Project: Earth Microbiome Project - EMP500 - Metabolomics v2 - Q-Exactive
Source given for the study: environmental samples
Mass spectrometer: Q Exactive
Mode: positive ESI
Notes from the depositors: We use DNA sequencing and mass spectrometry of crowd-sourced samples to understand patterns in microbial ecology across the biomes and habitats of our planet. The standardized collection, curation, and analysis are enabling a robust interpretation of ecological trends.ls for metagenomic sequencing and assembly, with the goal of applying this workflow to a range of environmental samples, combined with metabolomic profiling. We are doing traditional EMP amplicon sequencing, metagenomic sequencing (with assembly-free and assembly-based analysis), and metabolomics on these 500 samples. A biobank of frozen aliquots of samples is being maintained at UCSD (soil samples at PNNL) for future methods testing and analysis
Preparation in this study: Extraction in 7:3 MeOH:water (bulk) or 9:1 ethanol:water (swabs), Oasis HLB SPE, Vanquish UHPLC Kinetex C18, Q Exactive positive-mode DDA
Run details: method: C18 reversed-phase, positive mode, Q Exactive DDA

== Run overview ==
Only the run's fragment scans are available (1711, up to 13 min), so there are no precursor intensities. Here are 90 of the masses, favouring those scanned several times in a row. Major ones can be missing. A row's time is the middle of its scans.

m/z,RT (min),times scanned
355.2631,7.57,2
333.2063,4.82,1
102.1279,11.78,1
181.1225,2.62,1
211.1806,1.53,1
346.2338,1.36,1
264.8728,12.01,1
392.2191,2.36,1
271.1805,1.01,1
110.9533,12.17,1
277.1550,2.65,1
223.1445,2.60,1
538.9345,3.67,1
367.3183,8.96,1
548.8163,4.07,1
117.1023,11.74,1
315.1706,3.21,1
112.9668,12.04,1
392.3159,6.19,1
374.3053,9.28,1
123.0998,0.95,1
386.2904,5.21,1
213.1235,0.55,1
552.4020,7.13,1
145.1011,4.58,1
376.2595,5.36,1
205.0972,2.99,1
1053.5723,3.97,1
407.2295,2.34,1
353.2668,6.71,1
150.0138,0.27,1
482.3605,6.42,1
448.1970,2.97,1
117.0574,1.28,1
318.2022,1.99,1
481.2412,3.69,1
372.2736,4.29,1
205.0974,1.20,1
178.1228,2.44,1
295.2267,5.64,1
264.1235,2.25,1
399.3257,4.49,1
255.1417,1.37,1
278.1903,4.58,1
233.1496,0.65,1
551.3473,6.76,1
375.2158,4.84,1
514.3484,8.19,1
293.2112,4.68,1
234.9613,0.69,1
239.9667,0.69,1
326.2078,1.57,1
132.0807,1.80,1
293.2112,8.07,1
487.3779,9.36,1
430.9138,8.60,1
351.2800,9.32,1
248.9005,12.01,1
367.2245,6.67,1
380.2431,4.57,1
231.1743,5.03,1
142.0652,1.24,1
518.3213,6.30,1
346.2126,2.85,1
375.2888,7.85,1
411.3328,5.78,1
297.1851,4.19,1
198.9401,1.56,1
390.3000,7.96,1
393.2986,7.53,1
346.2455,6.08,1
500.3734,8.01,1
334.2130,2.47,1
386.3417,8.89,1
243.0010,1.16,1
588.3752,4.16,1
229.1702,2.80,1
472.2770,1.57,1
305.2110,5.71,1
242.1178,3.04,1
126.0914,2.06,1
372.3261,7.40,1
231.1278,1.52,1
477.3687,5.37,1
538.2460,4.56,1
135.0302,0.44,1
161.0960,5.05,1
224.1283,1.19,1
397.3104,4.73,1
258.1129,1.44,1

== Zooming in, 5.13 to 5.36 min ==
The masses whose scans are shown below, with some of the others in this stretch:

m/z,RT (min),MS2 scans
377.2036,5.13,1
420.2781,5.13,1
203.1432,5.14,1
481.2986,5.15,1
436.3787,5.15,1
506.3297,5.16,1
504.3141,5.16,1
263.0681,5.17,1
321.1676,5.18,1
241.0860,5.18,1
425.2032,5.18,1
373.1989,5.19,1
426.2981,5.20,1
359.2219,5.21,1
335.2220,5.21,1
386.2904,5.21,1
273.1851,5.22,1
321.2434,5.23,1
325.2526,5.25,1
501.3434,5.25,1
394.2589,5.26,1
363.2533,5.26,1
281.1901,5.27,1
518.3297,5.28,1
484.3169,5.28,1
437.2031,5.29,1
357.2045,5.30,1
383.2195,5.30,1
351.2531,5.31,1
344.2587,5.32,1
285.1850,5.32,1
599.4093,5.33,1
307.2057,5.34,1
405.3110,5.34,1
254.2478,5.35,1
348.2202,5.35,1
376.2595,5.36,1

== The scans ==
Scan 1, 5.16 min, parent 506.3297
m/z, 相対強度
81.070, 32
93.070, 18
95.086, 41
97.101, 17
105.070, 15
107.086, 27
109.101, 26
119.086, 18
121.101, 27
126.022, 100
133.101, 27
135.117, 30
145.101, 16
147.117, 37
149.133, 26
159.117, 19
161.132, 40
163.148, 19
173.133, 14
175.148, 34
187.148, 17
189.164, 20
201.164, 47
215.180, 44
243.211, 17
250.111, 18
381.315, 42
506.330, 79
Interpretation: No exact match. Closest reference: Taurochenodeoxycholic acid, CC(CCC(=O)NCCS(=O)(=O)O)C1CCC2C3C(O)CC4CC(O)CCC4(C)C3CCC12C ([M+H-2H2O]+ 464.2829), shifted by +42.0470 (+C3H6). Ion formula C29H48NO4S+. Treat the relationship as a lead only.
Assigned peaks:
  506.330: C29H48NO4S+ (precursor)
  250.111: C10H20NO4S+
  243.211: C18H27+
  215.180: C16H23+
  201.164: C15H21+
  189.164: C14H21+
  187.148: C14H19+
  175.148: C13H19+
  173.133: C13H17+
  163.148: C12H19+
  161.132: C12H17+
  159.117: C12H15+
  149.133: C11H17+
  147.117: C11H15+
  145.101: C11H13+
  135.117: C10H15+
  133.101: C10H13+
  126.022: C2H8NO3S+
  121.101: C9H13+
  119.086: C9H11+
  109.101: C8H13+
  107.086: C8H11+
  105.070: C8H9+
  97.101: C7H13+
  95.086: C7H11+
  93.070: C7H9+
  81.070: C6H9+

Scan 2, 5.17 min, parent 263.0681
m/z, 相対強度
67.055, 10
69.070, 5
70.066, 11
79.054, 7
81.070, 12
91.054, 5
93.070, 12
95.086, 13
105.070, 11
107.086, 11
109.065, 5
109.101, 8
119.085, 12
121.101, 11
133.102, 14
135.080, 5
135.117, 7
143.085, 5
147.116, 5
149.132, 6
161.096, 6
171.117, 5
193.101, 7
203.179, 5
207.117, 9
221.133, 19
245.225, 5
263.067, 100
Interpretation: By mass alone: 143.085 C11H11+, 135.080 C9H11O+, 121.101 C9H13+, 119.085 C9H11+, 109.101 C8H13+, 109.065 C7H9O+, 107.086 C8H11+, 105.070 C8H9+, 95.086 C7H11+, 93.070 C7H9+, 91.054 C7H7+, 81.070 C6H9+, 79.054 C6H7+, 70.066 C4H8N+, 69.070 C5H9+, 67.055 C5H7+.

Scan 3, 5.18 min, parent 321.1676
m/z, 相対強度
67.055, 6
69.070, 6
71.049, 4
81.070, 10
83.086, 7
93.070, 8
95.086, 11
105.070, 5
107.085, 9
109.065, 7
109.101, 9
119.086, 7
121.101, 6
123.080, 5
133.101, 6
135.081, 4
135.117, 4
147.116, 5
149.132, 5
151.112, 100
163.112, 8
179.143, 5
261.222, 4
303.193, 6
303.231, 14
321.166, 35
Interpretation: Tentative composition C16H26NaO5+. Another ion of the same compound would help confirm this. Estimated probability 0.70.
Assigned peaks:
  321.166: C16H26NaO5+ (precursor)
  179.143: C12H19O+
  163.112: C11H15O+
  151.112: C10H15O+
  149.132: C11H17+
  147.116: C11H15+
  135.117: C10H15+
  135.081: C9H11O+
  133.101: C10H13+
  123.080: C8H11O+
  121.101: C9H13+
  119.086: C9H11+
  109.101: C8H13+
  109.065: C7H9O+
  107.085: C8H11+
  105.070: C8H9+
  95.086: C7H11+
  93.070: C7H9+
  83.086: C6H11+
  81.070: C6H9+
  71.049: C4H7O+
  69.070: C5H9+
  67.055: C5H7+

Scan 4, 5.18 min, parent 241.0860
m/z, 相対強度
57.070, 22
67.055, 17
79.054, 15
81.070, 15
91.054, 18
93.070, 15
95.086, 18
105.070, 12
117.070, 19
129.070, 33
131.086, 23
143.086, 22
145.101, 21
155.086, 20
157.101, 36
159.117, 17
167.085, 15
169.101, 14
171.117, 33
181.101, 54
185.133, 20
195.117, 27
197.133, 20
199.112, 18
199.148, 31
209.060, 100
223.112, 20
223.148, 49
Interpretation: Tentative composition C15H13O3+. Estimated probability 0.80.
Assigned peaks:
  209.060: C14H9O2+ (loss of CH4O)
  169.101: C13H13+ (loss of C2O3)
  167.085: C13H11+ (loss of C2H2O3)
  157.101: C12H13+ (loss of C3O3)
  155.086: C12H11+ (loss of C3H2O3)
  143.086: C11H11+ (loss of C4H2O3)
  129.070: C10H9+
  117.070: C9H9+
  105.070: C8H9+
  93.070: C7H9+
  91.054: C7H7+
  79.054: C6H7+
  67.055: C5H7+

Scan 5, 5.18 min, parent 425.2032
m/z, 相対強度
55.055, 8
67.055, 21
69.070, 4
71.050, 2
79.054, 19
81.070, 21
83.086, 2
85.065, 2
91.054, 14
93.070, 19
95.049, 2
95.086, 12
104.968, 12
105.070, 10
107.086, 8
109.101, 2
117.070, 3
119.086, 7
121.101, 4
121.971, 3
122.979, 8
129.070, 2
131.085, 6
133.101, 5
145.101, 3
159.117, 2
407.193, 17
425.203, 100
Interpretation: Ranked ion formulas (unconfirmed): C19H29N4O7+, score 0.62. The first would be C19H28N4O7 as [M+H]+. Assuming C19H29N4O7+: assigned product ions: 407.193 C19H27N4O6+, 159.117 C12H15+, 145.101 C11H13+, 133.101 C10H13+, 131.085 C10H11+, 129.070 C10H9+, 121.101 C9H13+, 119.086 C9H11+, 117.070 C9H9+, 109.101 C8H13+, 107.086 C8H11+, 105.070 C8H9+, 95.086 C7H11+, 95.049 C6H7O+, 93.070 C7H9+, 91.054 C7H7+, 85.065 C5H9O+, 83.086 C6H11+, 81.070 C6H9+, 79.054 C6H7+, 71.050 C4H7O+, 69.070 C5H9+, 67.055 C5H7+, 55.055 C4H7+. Precursor loses H2O to 407.193.

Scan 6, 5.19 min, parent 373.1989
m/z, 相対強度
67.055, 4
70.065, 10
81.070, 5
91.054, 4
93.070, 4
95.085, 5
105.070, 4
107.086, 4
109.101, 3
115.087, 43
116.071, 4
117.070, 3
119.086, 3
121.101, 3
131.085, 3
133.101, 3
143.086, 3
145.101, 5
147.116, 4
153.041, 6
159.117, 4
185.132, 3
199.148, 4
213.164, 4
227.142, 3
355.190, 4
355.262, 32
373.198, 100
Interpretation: By mass alone: 159.117 C12H15+, 147.116 C11H15+, 145.101 C11H13+, 143.086 C11H11+, 133.101 C10H13+, 131.085 C10H11+, 121.101 C9H13+, 119.086 C9H11+, 117.070 C9H9+, 116.071 C5H10NO2+, 115.087 C5H11N2O+, 109.101 C8H13+, 107.086 C8H11+, 105.070 C8H9+, 95.085 C7H11+, 93.070 C7H9+, 91.054 C7H7+, 81.070 C6H9+, 70.065 C4H8N+, 67.055 C5H7+.

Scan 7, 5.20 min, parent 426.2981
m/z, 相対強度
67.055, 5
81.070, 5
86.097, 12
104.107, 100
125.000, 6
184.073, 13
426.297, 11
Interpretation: Tentatively the lipid LPC O-12:0 (C20H44NO6P, [M+H]+). Estimated probability 0.62.
Assigned peaks:
  426.297: C20H45NO6P+ (precursor)
  184.073: C5H15NO4P+
  125.000: C2H6O4P+
  104.107: C5H14NO+
  86.097: C5H12N+
  81.070: C6H9+
  67.055: C5H7+

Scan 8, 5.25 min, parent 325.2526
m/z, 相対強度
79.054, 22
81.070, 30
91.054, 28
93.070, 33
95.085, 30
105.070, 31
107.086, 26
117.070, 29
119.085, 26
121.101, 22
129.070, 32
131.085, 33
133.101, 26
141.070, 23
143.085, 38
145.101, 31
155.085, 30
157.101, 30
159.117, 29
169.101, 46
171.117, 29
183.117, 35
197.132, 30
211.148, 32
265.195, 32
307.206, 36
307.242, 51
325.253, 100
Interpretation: Composition C23H33O+; not identified further. Estimated probability 0.94.
Assigned peaks:
  325.253: C23H33O+ (precursor)
  307.242: C23H31+ (loss of H2O)
  265.195: C20H25+ (loss of C3H8O)
  211.148: C16H19+
  197.132: C15H17+
  183.117: C14H15+
  171.117: C13H15+
  169.101: C13H13+
  159.117: C12H15+
  157.101: C12H13+
  155.085: C12H11+
  145.101: C11H13+
  143.085: C11H11+
  141.070: C11H9+
  133.101: C10H13+
  131.085: C10H11+
  129.070: C10H9+
  121.101: C9H13+
  119.085: C9H11+
  117.070: C9H9+
  107.086: C8H11+
  105.070: C8H9+
  95.085: C7H11+
  93.070: C7H9+
  91.054: C7H7+
  81.070: C6H9+
  79.054: C6H7+

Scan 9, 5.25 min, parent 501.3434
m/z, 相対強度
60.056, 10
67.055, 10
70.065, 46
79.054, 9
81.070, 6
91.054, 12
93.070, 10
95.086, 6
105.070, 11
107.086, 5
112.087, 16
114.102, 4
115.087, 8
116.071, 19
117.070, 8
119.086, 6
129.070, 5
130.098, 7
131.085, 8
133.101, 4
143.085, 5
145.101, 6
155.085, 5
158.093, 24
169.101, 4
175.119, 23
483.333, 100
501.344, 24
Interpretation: Likely formula C28H44N4O4 ([M+H]+, ion C28H45N4O4+). Estimated probability 0.84. Class: Carboxylic acids and derivatives.
Assigned peaks:
  501.344: C28H45N4O4+ (precursor)
  483.333: C28H43N4O3+ (loss of H2O)
  175.119: C6H15N4O2+
  169.101: C13H13+
  158.093: C6H12N3O2+
  155.085: C12H11+
  145.101: C11H13+
  143.085: C11H11+
  133.101: C10H13+
  131.085: C10H11+
  130.098: C5H12N3O+
  129.070: C10H9+
  119.086: C9H11+
  117.070: C9H9+
  116.071: C5H10NO2+
  115.087: C5H11N2O+
  114.102: C5H12N3+
  112.087: C5H10N3+
  107.086: C8H11+
  105.070: C8H9+
  95.086: C7H11+
  93.070: C7H9+
  91.054: C7H7+
  81.070: C6H9+
  79.054: C6H7+
  70.065: C4H8N+
  67.055: C5H7+

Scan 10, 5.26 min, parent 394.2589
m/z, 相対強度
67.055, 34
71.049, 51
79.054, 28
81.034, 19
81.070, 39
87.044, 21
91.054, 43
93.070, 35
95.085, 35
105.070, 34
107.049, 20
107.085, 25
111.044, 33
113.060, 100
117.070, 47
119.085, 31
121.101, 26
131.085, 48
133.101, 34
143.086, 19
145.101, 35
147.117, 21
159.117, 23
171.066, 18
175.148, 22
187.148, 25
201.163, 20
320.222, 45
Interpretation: Composition C22H36NO5+; not identified further. Estimated probability 1.00.
Assigned peaks:
  320.222: C19H30NO3+ (loss of C3H6O2)
  201.163: C15H21+
  187.148: C14H19+
  175.148: C13H19+
  171.066: C8H11O4+
  159.117: C12H15+
  147.117: C11H15+
  145.101: C11H13+
  143.086: C11H11+
  133.101: C10H13+
  131.085: C10H11+
  121.101: C9H13+
  119.085: C9H11+
  117.070: C9H9+
  113.060: C6H9O2+
  111.044: C6H7O2+
  107.085: C8H11+
  107.049: C7H7O+
  105.070: C8H9+
  95.085: C7H11+
  93.070: C7H9+
  91.054: C7H7+
  87.044: C4H7O2+
  81.070: C6H9+
  81.034: C5H5O+
  79.054: C6H7+
  71.049: C4H7O+
  67.055: C5H7+

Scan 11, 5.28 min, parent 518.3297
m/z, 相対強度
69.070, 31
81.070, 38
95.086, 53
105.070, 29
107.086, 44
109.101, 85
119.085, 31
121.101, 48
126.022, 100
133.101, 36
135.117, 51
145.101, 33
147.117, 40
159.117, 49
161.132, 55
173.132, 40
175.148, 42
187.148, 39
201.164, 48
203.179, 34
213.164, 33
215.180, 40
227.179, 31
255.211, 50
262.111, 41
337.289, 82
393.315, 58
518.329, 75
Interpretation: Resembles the [M+H-2H2O]+ spectrum of (((7a,12b)-7,12-dihydroxy-24-oxocholan-24-yl)amino)ethanesulfonic acid (CC(CCC(=O)NCCS(=O)(=O)O)C1CCC2C3C(O)CC4CCCCC4(C)C3CC(O)C12C, m/z 464.2829); the precursor differs by +C4H6. Ion formula C30H48NO4S+. The scaffold is a hypothesis.
Assigned peaks:
  518.329: C30H48NO4S+ (precursor)
  393.315: C28H41O+
  262.111: C11H20NO4S+
  255.211: C19H27+
  227.179: C17H23+
  215.180: C16H23+
  213.164: C16H21+
  203.179: C15H23+
  201.164: C15H21+
  187.148: C14H19+
  175.148: C13H19+
  173.132: C13H17+
  161.132: C12H17+
  159.117: C12H15+
  147.117: C11H15+
  145.101: C11H13+
  135.117: C10H15+
  133.101: C10H13+
  126.022: C2H8NO3S+
  121.101: C9H13+
  119.085: C9H11+
  109.101: C8H13+
  107.086: C8H11+
  105.070: C8H9+
  95.086: C7H11+
  81.070: C6H9+
  69.070: C5H9+

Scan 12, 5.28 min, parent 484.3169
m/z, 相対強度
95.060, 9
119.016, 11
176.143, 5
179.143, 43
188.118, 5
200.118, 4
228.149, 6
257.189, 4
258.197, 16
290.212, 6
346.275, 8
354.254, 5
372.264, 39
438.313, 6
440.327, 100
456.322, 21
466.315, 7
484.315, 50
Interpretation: Composition C28H42N3O4+; not identified further. Estimated probability 1.00.
Assigned peaks:
  484.315: C28H42N3O4+ (precursor)
  456.322: C27H42N3O3+ (loss of CO)
  440.327: C27H42N3O2+ (loss of CO2)
  438.313: C27H40N3O2+ (loss of CH2O2)
  372.264: C22H34N3O2+
  354.254: C22H32N3O+
  346.275: C22H36NO2+
  290.212: C18H28NO2+
  258.197: C16H24N3+
  228.149: C14H18N3+
  200.118: C12H14N3+
  188.118: C11H14N3+
  179.143: C12H19O+
  176.143: C12H18N+
  95.060: C5H7N2+

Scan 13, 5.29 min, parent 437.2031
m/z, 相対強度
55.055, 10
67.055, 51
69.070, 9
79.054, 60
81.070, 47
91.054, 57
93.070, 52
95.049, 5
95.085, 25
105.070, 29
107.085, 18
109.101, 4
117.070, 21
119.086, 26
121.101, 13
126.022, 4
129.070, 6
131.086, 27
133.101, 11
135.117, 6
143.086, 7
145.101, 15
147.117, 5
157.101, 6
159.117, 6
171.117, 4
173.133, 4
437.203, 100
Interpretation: Ranked ion formulas (unconfirmed): C19H33O11+, score 0.40. By mass alone: 173.133 C13H17+, 171.117 C13H15+, 159.117 C12H15+, 157.101 C12H13+, 147.117 C11H15+, 145.101 C11H13+, 143.086 C11H11+, 135.117 C10H15+, 133.101 C10H13+, 131.086 C10H11+, 129.070 C10H9+, 121.101 C9H13+, 119.086 C9H11+, 117.070 C9H9+, 109.101 C8H13+, 107.085 C8H11+, 105.070 C8H9+, 95.085 C7H11+, 95.049 C6H7O+, 93.070 C7H9+, 91.054 C7H7+, 81.070 C6H9+, 79.054 C6H7+, 69.070 C5H9+, 67.055 C5H7+, 55.055 C4H7+.

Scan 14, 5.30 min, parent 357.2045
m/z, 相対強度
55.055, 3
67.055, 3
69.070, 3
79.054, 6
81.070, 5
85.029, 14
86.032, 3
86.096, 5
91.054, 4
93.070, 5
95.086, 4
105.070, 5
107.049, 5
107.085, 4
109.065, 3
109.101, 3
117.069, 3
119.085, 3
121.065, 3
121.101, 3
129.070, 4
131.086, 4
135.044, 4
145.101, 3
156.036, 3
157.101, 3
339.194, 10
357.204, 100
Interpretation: Precursor loses H2O to 339.194. By mass alone: 157.101 C12H13+, 131.086 C10H11+, 129.070 C10H9+, 121.101 C9H13+, 121.065 C8H9O+, 119.085 C9H11+, 117.069 C9H9+, 109.101 C8H13+, 109.065 C7H9O+, 107.085 C8H11+, 107.049 C7H7O+, 105.070 C8H9+, 95.086 C7H11+, 93.070 C7H9+, 91.054 C7H7+, 86.096 C5H12N+, 85.029 C4H5O2+, 81.070 C6H9+, 79.054 C6H7+, 69.070 C5H9+, 67.055 C5H7+, 55.055 C4H7+.

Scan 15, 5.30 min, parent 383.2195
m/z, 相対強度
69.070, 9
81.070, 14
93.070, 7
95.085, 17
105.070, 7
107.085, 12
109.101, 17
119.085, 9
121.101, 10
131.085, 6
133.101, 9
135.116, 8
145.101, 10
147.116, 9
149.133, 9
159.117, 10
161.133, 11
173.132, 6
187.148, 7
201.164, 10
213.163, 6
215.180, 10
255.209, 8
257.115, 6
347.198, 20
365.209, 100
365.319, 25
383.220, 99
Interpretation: Tentative composition C24H31O4+.

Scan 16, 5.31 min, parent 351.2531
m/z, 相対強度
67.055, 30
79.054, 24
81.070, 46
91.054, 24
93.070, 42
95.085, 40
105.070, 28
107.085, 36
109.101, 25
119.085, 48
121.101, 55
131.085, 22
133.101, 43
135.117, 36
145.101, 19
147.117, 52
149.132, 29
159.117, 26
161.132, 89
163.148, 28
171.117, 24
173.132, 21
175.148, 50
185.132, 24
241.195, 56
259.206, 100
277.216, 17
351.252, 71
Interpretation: Likely the lipid MG 18:4 (C21H34O4, [M+H]+). Estimated probability 0.71.
Assigned peaks:
  351.252: C21H35O4+ (precursor)
  277.216: C18H29O2+ (loss of C3H6O2)
  259.206: C18H27O+ (loss of C3H8O3)
  241.195: C18H25+
  185.132: C14H17+
  175.148: C13H19+
  173.132: C13H17+
  171.117: C13H15+
  163.148: C12H19+
  161.132: C12H17+
  159.117: C12H15+
  149.132: C11H17+
  147.117: C11H15+
  145.101: C11H13+
  135.117: C10H15+
  133.101: C10H13+
  131.085: C10H11+
  121.101: C9H13+
  119.085: C9H11+
  109.101: C8H13+
  107.085: C8H11+
  105.070: C8H9+
  95.085: C7H11+
  93.070: C7H9+
  91.054: C7H7+
  81.070: C6H9+
  79.054: C6H7+
  67.055: C5H7+

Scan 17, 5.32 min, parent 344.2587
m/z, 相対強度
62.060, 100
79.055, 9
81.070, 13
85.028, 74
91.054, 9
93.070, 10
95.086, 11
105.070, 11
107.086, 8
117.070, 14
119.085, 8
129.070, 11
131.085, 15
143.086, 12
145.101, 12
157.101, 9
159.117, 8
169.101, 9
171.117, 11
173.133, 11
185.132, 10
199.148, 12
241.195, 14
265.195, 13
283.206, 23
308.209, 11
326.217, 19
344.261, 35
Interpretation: [M+H]+ of NAE 20:6, C22H33NO2 (rule-based lipid annotation). Double-bond position and branching are not determined.
Assigned peaks:
  344.261: C22H34NO2+ (precursor)
  283.206: C20H27O+ (loss of C2H7NO)
  265.195: C20H25+
  241.195: C18H25+
  199.148: C15H19+
  185.132: C14H17+
  173.133: C13H17+
  171.117: C13H15+
  169.101: C13H13+
  159.117: C12H15+
  157.101: C12H13+
  145.101: C11H13+
  143.086: C11H11+
  131.085: C10H11+
  129.070: C10H9+
  119.085: C9H11+
  117.070: C9H9+
  107.086: C8H11+
  105.070: C8H9+
  95.086: C7H11+
  93.070: C7H9+
  91.054: C7H7+
  85.028: C4H5O2+
  81.070: C6H9+
  79.055: C6H7+
  62.060: C2H8NO+

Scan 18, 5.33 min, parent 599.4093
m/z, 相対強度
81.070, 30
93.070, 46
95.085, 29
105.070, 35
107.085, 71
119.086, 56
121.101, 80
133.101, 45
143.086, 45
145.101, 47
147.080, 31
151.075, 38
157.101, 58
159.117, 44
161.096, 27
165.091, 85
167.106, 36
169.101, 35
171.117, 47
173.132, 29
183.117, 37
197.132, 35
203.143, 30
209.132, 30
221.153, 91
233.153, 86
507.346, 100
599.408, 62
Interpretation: Tentative composition C40H55O4+. Estimated probability 0.79.
Assigned peaks:
  599.408: C40H55O4+ (precursor)
  507.346: C33H47O4+ (loss of C7H8)
  233.153: C15H21O2+
  221.153: C14H21O2+
  209.132: C16H17+
  203.143: C14H19O+
  197.132: C15H17+
  183.117: C14H15+
  173.132: C13H17+
  171.117: C13H15+
  169.101: C13H13+
  167.106: C10H15O2+
  165.091: C10H13O2+
  161.096: C11H13O+
  159.117: C12H15+
  157.101: C12H13+
  151.075: C9H11O2+
  147.080: C10H11O+
  145.101: C11H13+
  143.086: C11H11+
  133.101: C10H13+
  121.101: C9H13+
  119.086: C9H11+
  107.085: C8H11+
  105.070: C8H9+
  95.085: C7H11+
  93.070: C7H9+
  81.070: C6H9+

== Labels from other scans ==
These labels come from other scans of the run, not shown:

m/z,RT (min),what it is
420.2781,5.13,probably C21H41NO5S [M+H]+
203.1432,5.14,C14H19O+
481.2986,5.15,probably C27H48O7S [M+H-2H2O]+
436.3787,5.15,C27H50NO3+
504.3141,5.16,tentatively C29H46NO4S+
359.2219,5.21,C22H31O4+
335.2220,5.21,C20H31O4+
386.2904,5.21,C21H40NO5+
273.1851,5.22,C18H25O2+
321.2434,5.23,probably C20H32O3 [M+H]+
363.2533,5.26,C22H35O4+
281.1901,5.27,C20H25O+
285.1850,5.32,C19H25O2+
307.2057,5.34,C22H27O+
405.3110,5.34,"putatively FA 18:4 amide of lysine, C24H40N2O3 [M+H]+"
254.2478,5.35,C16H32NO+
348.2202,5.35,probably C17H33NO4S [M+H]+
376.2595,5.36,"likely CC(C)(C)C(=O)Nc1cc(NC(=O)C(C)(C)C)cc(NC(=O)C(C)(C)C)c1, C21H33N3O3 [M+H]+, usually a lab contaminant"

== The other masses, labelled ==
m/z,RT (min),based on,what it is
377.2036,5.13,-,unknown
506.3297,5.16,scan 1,C29H48NO4S+
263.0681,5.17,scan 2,unknown
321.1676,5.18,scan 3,tentatively C16H26NaO5+
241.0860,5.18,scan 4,tentatively C15H13O3+
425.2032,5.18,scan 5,unknown
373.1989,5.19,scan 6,unknown
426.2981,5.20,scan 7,"tentatively LPC O-12:0, C20H44NO6P [M+H]+, often an added standard"
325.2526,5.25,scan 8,C23H33O+
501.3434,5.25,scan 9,probably C28H44N4O4 [M+H]+
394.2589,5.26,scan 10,C22H36NO5+
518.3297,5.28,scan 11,C30H48NO4S+
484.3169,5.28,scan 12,C28H42N3O4+
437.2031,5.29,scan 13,unknown
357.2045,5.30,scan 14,unknown
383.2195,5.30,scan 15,tentatively C24H31O4+
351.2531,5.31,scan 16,"likely MG 18:4, C21H34O4 [M+H]+"
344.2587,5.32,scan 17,"NAE 20:6, C22H33NO2 [M+H]+"
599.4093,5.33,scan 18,tentatively C40H55O4+